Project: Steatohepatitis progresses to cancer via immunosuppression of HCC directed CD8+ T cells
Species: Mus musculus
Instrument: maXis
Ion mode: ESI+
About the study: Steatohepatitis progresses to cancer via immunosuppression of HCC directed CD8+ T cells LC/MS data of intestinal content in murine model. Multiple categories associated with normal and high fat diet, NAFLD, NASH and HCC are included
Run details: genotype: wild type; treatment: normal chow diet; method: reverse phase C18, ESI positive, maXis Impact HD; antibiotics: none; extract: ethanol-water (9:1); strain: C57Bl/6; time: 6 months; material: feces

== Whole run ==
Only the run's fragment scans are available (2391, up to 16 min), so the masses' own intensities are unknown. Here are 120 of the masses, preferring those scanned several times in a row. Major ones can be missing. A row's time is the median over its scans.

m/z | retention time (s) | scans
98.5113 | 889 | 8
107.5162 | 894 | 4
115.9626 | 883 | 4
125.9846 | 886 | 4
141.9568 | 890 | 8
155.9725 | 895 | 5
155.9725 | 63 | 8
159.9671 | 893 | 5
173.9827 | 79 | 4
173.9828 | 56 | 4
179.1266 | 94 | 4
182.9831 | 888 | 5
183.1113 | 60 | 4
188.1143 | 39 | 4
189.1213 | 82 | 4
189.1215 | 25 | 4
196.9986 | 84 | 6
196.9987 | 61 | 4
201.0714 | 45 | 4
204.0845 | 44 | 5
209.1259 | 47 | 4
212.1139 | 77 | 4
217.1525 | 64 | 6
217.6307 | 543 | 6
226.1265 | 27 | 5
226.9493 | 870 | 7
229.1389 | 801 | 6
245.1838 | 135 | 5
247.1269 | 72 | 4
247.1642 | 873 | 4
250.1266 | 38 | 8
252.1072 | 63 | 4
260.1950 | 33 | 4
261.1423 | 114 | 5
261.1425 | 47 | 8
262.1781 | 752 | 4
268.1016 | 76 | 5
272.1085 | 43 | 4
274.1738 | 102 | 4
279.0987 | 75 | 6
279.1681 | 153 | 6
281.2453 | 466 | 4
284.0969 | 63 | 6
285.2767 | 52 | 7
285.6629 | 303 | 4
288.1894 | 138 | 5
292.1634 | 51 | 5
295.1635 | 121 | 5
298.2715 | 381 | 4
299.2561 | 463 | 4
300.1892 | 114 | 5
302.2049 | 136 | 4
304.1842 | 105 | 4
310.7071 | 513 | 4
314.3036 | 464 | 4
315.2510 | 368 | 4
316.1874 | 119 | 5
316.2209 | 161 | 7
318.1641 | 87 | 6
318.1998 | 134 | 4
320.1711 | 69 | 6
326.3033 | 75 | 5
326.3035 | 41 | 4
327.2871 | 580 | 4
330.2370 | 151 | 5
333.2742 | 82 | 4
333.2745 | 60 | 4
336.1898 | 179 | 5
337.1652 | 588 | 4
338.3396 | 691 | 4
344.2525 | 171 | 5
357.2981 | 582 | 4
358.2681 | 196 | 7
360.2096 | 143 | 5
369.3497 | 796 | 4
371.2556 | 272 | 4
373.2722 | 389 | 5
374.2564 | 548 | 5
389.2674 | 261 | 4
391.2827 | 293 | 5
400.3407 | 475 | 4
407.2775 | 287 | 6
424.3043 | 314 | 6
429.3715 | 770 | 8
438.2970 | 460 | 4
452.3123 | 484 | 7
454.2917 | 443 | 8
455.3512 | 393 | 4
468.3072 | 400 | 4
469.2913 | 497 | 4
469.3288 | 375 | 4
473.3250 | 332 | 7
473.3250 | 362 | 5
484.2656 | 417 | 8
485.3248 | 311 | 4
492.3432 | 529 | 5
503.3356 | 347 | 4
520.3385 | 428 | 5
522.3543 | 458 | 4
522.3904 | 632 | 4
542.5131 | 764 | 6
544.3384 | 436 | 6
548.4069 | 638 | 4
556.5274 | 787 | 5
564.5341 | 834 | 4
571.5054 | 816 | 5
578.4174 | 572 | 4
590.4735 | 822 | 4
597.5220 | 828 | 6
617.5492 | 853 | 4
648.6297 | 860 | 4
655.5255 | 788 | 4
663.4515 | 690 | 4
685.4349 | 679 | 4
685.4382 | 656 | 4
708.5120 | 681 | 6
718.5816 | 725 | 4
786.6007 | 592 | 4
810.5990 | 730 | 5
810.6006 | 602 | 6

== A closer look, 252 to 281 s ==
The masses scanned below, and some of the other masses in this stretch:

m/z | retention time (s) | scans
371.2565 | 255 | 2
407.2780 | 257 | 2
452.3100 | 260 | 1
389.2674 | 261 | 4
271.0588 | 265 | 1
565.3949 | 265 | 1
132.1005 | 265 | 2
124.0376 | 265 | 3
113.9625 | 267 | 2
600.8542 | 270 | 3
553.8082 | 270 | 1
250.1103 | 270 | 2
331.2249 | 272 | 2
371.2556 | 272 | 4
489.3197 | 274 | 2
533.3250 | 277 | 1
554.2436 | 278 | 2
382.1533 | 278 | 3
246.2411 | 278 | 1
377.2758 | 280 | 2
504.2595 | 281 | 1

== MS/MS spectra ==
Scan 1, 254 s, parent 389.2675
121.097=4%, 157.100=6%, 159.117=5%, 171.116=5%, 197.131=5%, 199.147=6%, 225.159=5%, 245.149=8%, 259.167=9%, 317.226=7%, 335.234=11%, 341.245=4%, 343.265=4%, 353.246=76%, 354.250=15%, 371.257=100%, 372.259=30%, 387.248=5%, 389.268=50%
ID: The ion is C24H37O4+. Estimated probability 1.00. Likely class: Steroids and steroid derivatives.
Peaks: m/z 157.100 C12H13+; m/z 159.117 C12H15+; m/z 171.116 C13H15+; m/z 197.131 C15H17+; m/z 199.147 C15H19+; m/z 225.159 C17H21+; m/z 259.167 C17H23O2+; m/z 317.226 C24H29+; m/z 335.234 C24H31O+; m/z 341.245 C23H33O2+; m/z 353.246 C24H33O2+; m/z 371.257 C24H35O3+; m/z 389.268 C24H37O4+ (precursor)

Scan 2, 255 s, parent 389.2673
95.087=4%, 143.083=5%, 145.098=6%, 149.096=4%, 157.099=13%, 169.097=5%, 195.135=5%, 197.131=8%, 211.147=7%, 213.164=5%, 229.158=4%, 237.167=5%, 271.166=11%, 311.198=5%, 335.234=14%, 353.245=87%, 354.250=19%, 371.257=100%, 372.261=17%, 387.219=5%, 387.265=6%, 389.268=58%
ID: The ion is C24H37O4+. Estimated probability 1.00. Likely class: Steroids and steroid derivatives.
Peaks: m/z 143.083 C11H11+; m/z 149.096 C10H13O+; m/z 157.099 C12H13+; m/z 195.135 C12H19O2+; m/z 197.131 C15H17+; m/z 211.147 C16H19+; m/z 213.164 C16H21+; m/z 229.158 C16H21O+; m/z 271.166 C18H23O2+; m/z 311.198 C21H27O2+; m/z 335.234 C24H31O+; m/z 353.245 C24H33O2+; m/z 371.257 C24H35O3+; m/z 389.268 C24H37O4+ (precursor)

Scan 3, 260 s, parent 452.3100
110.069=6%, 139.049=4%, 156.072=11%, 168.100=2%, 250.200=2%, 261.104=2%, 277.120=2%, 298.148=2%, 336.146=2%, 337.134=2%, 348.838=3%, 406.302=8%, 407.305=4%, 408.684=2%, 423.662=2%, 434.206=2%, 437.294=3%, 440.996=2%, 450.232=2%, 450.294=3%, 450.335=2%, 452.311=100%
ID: Ion formula probably C24H42N3O5+.

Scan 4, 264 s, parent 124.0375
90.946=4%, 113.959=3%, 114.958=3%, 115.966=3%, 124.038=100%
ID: The ion is C6H6NO2+. This scan alone may not settle the call.

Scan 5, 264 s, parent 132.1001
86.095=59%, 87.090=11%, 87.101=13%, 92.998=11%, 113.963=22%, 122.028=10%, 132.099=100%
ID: Mass differences fit CH2O2 to 86.095. Small ions: 87.090 C4H11N2+, 86.095 C5H12N+. Possible markers: 86.095 (leucine or isoleucine immonium). No formula scored well. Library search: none.

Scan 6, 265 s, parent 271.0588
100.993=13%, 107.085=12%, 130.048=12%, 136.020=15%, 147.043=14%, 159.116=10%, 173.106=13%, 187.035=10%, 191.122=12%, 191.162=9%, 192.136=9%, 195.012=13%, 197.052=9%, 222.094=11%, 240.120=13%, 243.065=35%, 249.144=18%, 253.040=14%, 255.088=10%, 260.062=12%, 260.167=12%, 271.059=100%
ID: Ion formula probably C15H11O5+. This scan alone may not settle the call. Some main peaks are unassigned, so the spectrum may be mixed.

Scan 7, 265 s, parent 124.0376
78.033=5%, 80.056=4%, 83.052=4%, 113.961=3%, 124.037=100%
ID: C6H5NO2, seen as [M+H]+; assigned to Picolinic acid, O=C(O)c1ccccn1.

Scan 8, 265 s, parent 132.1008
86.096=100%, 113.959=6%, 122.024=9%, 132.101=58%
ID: [M+H]+ of C6H13NO2; a weak lead is Leucine, CC(C)CC(N)C(=O)O or something close to it. Estimated probability 0.60. Likely class: Carboxylic acids and derivatives.
Peaks: m/z 86.096 C5H12N+; m/z 132.101 C6H14NO2+ (precursor)

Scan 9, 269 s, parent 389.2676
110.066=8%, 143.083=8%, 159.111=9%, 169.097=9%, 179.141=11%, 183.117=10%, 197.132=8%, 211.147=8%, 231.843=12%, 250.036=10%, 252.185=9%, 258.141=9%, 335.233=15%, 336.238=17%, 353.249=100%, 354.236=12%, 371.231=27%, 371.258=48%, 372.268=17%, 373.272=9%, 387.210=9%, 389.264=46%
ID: Ion formula probably C24H37O4+. Estimated probability 0.86. Likely class: Steroids and steroid derivatives.
Peaks: m/z 143.083 C11H11+; m/z 179.141 C12H19O+; m/z 183.117 C14H15+; m/z 197.132 C15H17+; m/z 211.147 C16H19+; m/z 335.233 C24H31O+; m/z 353.249 C24H33O2+; m/z 371.258 C24H35O3+; m/z 389.264 C24H37O4+ (precursor)
Ranked candidates: 21% 3,12-Diketocholanic acid, CC(CCC(=O)O)C1CCC2C3CCC4CC(=O)CCC4(C)C3CC(=O)C12C as [M+H]+; 3% 3beta,7alpha,12alpha-Trihydroxychol-5-en-24-oic Acid, CC(CCC(=O)O)C1CCC2C3C(O)C=C4CC(O)CCC4(C)C3CC(O)C12C as [M+H-H2O]+; 3% 7-Ketodeoxycholic acid, CC(CCC(=O)O)C1CCC2C3C(=O)CC4CC(O)CCC4(C)C3CC(O)C12C as [M+H-H2O]+; 73% other

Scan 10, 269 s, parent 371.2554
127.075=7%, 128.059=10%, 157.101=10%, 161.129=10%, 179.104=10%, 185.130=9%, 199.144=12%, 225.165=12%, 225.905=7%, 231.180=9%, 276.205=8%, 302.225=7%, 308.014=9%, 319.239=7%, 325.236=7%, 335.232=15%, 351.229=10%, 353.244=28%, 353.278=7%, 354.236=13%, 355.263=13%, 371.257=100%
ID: Ion formula probably C24H35O3+.

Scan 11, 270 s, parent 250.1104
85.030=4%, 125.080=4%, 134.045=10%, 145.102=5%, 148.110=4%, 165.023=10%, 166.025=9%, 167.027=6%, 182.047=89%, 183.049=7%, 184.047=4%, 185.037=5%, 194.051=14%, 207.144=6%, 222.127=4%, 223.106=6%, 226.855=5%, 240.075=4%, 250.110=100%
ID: Tentatively N-(3-methylbut-2-enyl)-2-methylsulfanyl-7H-purin-6-amine, CSc1nc(NCC=C(C)C)c2[nH]cnc2n1 (C11H15N5S, [M+H]+). This scan alone may not settle the call. Estimated probability 0.54.
Peaks: m/z 125.080 C5H9N4+; m/z 134.045 C5H4N5+; m/z 165.023 C6H5N4S+; m/z 182.047 C6H8N5S+; m/z 250.110 C11H16N5S+ (precursor)
Ranked candidates for C11H15N5S [M+H]+: 54% N-(3-methylbut-2-enyl)-2-methylsulfanyl-7H-purin-6-amine, CSc1nc(NCC=C(C)C)c2[nH]cnc2n1; 46% other

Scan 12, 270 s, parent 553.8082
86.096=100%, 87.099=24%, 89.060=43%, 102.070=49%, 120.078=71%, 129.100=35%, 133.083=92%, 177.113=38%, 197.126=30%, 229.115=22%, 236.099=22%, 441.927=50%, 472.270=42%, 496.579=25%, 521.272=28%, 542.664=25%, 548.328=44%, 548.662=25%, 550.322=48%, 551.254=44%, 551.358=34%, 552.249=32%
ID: Small ions: 89.060 C4H9O2+, 86.096 C5H12N+. Possible markers: 89.060 (polyethylene glycol unit), 86.096 (leucine or isoleucine immonium). No formula scored well. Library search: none.

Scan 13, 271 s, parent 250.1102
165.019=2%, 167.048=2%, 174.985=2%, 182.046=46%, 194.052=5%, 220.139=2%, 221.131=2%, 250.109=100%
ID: Tentatively N-(3-methylbut-2-enyl)-2-methylsulfanyl-7H-purin-6-amine, CSc1nc(NCC=C(C)C)c2[nH]cnc2n1 (C11H15N5S, [M+H]+). This scan alone may not settle the call. Estimated probability 0.54.
Peaks: m/z 182.046 C6H8N5S+; m/z 250.109 C11H16N5S+ (precursor)
Ranked candidates for C11H15N5S [M+H]+: 54% N-(3-methylbut-2-enyl)-2-methylsulfanyl-7H-purin-6-amine, CSc1nc(NCC=C(C)C)c2[nH]cnc2n1; 46% other

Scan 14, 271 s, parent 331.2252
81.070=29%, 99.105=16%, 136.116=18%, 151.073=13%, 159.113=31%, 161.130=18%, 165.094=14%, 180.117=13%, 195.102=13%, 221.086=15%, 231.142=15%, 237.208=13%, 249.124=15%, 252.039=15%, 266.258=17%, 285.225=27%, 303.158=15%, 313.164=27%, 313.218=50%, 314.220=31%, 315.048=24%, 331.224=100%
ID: The ion is C21H31O3+. This scan alone may not settle the call. Some main peaks are unassigned, so the spectrum may be mixed.

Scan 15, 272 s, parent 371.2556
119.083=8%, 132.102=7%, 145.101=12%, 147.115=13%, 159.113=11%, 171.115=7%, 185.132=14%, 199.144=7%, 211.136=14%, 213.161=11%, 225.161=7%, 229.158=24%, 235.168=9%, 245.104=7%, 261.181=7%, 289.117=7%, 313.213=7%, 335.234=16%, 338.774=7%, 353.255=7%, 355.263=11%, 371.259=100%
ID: The ion is C24H35O3+. This scan alone may not settle the call. Estimated probability 0.97.
Peaks: m/z 119.083 C9H11+; m/z 145.101 C11H13+; m/z 147.115 C11H15+; m/z 171.115 C13H15+; m/z 185.132 C14H17+; m/z 199.144 C15H19+; m/z 213.161 C16H21+; m/z 225.161 C17H21+; m/z 229.158 C16H21O+; m/z 235.168 C15H23O2+; m/z 261.181 C17H25O2+; m/z 313.213 C21H29O2+; m/z 335.234 C24H31O+; m/z 371.259 C24H35O3+ (precursor)

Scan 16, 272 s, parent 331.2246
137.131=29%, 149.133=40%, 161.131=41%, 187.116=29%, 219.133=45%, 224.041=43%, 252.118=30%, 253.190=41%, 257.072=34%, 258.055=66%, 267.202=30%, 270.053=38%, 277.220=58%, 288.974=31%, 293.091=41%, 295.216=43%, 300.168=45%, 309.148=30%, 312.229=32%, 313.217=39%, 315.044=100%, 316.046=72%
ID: The ion is C21H31O3+. This scan alone may not settle the call.

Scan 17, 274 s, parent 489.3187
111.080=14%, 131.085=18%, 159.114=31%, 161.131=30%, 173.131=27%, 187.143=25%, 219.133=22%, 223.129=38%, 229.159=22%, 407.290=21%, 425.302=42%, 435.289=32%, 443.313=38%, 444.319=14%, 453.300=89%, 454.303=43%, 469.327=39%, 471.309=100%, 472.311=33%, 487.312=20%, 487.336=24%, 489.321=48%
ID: The ion is C29H45O6+. Estimated probability 1.00.
Peaks: m/z 111.080 C7H11O+; m/z 131.085 C10H11+; m/z 159.114 C12H15+; m/z 161.131 C12H17+; m/z 173.131 C13H17+; m/z 223.129 C13H19O3+; m/z 229.159 C16H21O+; m/z 407.290 C28H39O2+; m/z 425.302 C28H41O3+; m/z 435.289 C29H39O3+; m/z 443.313 C28H43O4+; m/z 453.300 C29H41O4+; m/z 471.309 C29H43O5+; m/z 489.321 C29H45O6+ (precursor)
Ranked candidates for C29H44O6 [M+H]+: 12% CC1(C)CCC2(C(=O)O)CCC3=C(CCC4C3(C)CCC3C4(C)CC(O)C(O)C3(C)C(=O)O)C2C1; 88% other

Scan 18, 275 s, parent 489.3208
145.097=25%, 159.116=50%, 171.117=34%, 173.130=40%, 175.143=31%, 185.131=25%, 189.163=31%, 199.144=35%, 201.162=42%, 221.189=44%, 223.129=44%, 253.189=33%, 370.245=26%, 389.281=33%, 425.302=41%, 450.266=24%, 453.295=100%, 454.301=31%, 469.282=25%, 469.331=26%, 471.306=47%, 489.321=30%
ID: Ion formula probably C29H45O6+. Estimated probability 0.61.
Peaks: m/z 159.116 C12H15+; m/z 171.117 C13H15+; m/z 173.130 C13H17+; m/z 185.131 C14H17+; m/z 189.163 C14H21+; m/z 199.144 C15H19+; m/z 201.162 C15H21+; m/z 221.189 C15H25O+; m/z 223.129 C13H19O3+; m/z 389.281 C28H37O+; m/z 425.302 C28H41O3+; m/z 453.295 C29H41O4+; m/z 471.306 C29H43O5+; m/z 489.321 C29H45O6+ (precursor)

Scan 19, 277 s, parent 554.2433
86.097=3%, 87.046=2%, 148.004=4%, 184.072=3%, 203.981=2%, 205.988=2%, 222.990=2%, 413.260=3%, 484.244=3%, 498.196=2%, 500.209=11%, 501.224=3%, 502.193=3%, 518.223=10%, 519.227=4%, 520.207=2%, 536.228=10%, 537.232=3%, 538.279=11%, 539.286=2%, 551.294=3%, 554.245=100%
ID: Mass differences fit H2O to 536.228, 2 H2O to 518.223, 3 H2O to 500.209. Small ions: 86.097 C5H12N+. No formula scored well. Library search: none.

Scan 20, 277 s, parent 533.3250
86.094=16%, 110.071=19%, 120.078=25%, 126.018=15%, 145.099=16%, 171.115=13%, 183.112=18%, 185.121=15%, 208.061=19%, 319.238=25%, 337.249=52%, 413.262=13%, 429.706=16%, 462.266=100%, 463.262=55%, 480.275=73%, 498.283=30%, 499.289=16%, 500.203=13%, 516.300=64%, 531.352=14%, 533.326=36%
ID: Likely Taurocholic acid, CC(CCC(=O)NCCS(=O)(=O)O)C1CCC2C3C(O)CC4CC(O)CCC4(C)C3CC(O)C12C or a close isomer (C26H45NO7S, [M+NH4]+). Estimated probability 0.87. Likely class: Steroids and steroid derivatives.
Peaks: m/z 86.094 C5H12N+; m/z 126.018 C5H4NO3+; m/z 145.099 C11H13+; m/z 171.115 C13H15+; m/z 183.112 C9H15N2O2+; m/z 462.266 C26H40NO4S+; m/z 463.262 C25H39N2O4S+; m/z 480.275 C26H42NO5S+; m/z 498.283 C26H44NO6S+; m/z 516.300 C26H46NO7S+; m/z 533.326 C26H49N2O7S+ (precursor)
Ranked candidates for C26H45NO7S [M+NH4]+: 46% Taurocholic acid, CC(CCC(=O)NCCS(=O)(=O)O)C1CCC2C3C(O)CC4CC(O)CCC4(C)C3CC(O)C12C; 5% CC(CCC(=O)NCCS(=O)(=O)O)C1CCC2C3(O)CCC4CC(O)CCC4(C)C3CC(O)C12C; 4% CC(CCC(=O)NCCS(=O)(=O)O)C1CCC2C3C(O)CC4CC(O)CCC4(C)C3(O)CCC12C; 3% CC(CCC(=O)NCCS(=O)(=O)O)C1CCC2C3CC(O)C4CC(O)CCC4(C)C3CC(O)C12C; 3% CC1CC(O)CC2CC(O)C3C(CC(O)C4(C)C(C(C)CCC(=O)NCCS(=O)(=O)O)CCC34)C12; 39% other

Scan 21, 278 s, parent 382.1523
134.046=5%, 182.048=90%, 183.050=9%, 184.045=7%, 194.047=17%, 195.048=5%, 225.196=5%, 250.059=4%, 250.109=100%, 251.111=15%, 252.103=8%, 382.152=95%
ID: Likely CSc1nc(NCC=C(C)C)c2ncn(C3OC(CO)C(O)C3O)c2n1 (C16H23N5O4S, [M+H]+). Estimated probability 0.72. Likely class: Purine nucleosides.
Peaks: m/z 134.046 C5H4N5+; m/z 184.045 C5H6N5O3+; m/z 250.059 C6H12N5O4S+; m/z 252.103 C13H18NO2S+; m/z 382.152 C16H24N5O4S+ (precursor)
Ranked candidates for C16H23N5O4S [M+H]+: 72% CSc1nc(NCC=C(C)C)c2ncn(C3OC(CO)C(O)C3O)c2n1; 28% other

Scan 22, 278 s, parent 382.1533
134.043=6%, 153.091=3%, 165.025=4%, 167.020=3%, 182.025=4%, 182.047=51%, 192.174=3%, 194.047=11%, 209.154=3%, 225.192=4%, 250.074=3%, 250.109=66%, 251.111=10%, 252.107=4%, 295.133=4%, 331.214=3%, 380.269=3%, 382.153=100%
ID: Likely CSc1nc(NCC=C(C)C)c2ncn(C3OC(CO)C(O)C3O)c2n1 (C16H23N5O4S, [M+H]+). Estimated probability 0.74. Likely class: Purine nucleosides.
Peaks: m/z 153.091 C9H13O2+; m/z 182.025 C8H8NO2S+; m/z 192.174 C13H22N+; m/z 209.154 C13H21O2+; m/z 250.074 C10H12N5OS+; m/z 252.107 C10H14N5O3+; m/z 382.153 C16H24N5O4S+ (precursor)
Ranked candidates for C16H23N5O4S [M+H]+: 74% CSc1nc(NCC=C(C)C)c2ncn(C3OC(CO)C(O)C3O)c2n1; 26% other

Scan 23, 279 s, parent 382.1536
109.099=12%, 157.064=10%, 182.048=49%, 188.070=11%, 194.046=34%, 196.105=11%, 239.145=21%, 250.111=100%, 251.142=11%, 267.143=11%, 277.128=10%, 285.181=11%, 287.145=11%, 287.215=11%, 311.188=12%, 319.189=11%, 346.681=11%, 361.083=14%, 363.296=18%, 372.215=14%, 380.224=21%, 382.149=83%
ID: Likely formula C16H23N5O4S ([M+H]+, ion C16H24N5O4S+). Estimated probability 0.75. Likely class: Purine nucleosides.
Peaks: m/z 109.099 C8H13+; m/z 157.064 C11H9O+; m/z 188.070 C11H10NO2+; m/z 196.105 C9H14N3O2+; m/z 250.111 C11H16N5S+; m/z 267.143 C12H19N4O3+; m/z 287.145 C15H19N4O2+; m/z 382.149 C16H24N5O4S+ (precursor)
Ranked candidates for C16H23N5O4S [M+H]+: 46% CSc1nc(NCC=C(C)C)c2ncn(C3OC(CO)C(O)C3O)c2n1; 6% C=C(C)CCNc1nc(SC)nc2c1ncn2C1OC(CO)C(O)C1O; 3% CSc1nc2c(NCC=C(C)C)ncnc2n1C1OC(CO)C(O)C1O; 45% other

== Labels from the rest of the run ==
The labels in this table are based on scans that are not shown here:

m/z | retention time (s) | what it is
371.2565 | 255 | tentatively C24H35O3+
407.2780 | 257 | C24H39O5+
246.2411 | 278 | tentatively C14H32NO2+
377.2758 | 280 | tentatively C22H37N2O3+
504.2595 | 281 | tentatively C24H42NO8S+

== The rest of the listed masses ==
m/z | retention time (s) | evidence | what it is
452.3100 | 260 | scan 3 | tentatively C24H42N3O5+
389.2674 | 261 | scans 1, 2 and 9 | C24H37O4+
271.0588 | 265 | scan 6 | tentatively C15H11O5+ (the spectrum may be mixed)
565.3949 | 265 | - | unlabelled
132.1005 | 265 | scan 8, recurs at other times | tentatively Leucine or an isomer, C6H13NO2 [M+H]+ (perhaps background, or a peak's tail)
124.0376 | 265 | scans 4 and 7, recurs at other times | likely Picolinic acid, C6H5NO2 [M+H]+ (perhaps background, or a peak's tail)
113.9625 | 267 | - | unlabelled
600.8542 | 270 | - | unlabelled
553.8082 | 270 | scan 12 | unlabelled
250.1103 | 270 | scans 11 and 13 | tentatively N-(3-methylbut-2-enyl)-2-methylsulfanyl-7H-purin-6-amine, C11H15N5S [M+H]+
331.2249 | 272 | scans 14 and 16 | probably C21H31O3+ (the spectrum may be mixed)
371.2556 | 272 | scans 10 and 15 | tentatively C24H35O3+
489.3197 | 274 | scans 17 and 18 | C29H45O6+
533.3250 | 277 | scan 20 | likely Taurocholic acid or an isomer, C26H45NO7S [M+NH4]+
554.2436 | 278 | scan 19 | unlabelled
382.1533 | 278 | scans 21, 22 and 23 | likely CSc1nc(NCC=C(C)C)c2ncn(C3OC(CO)C(O)C3O)c2n1, C16H23N5O4S [M+H]+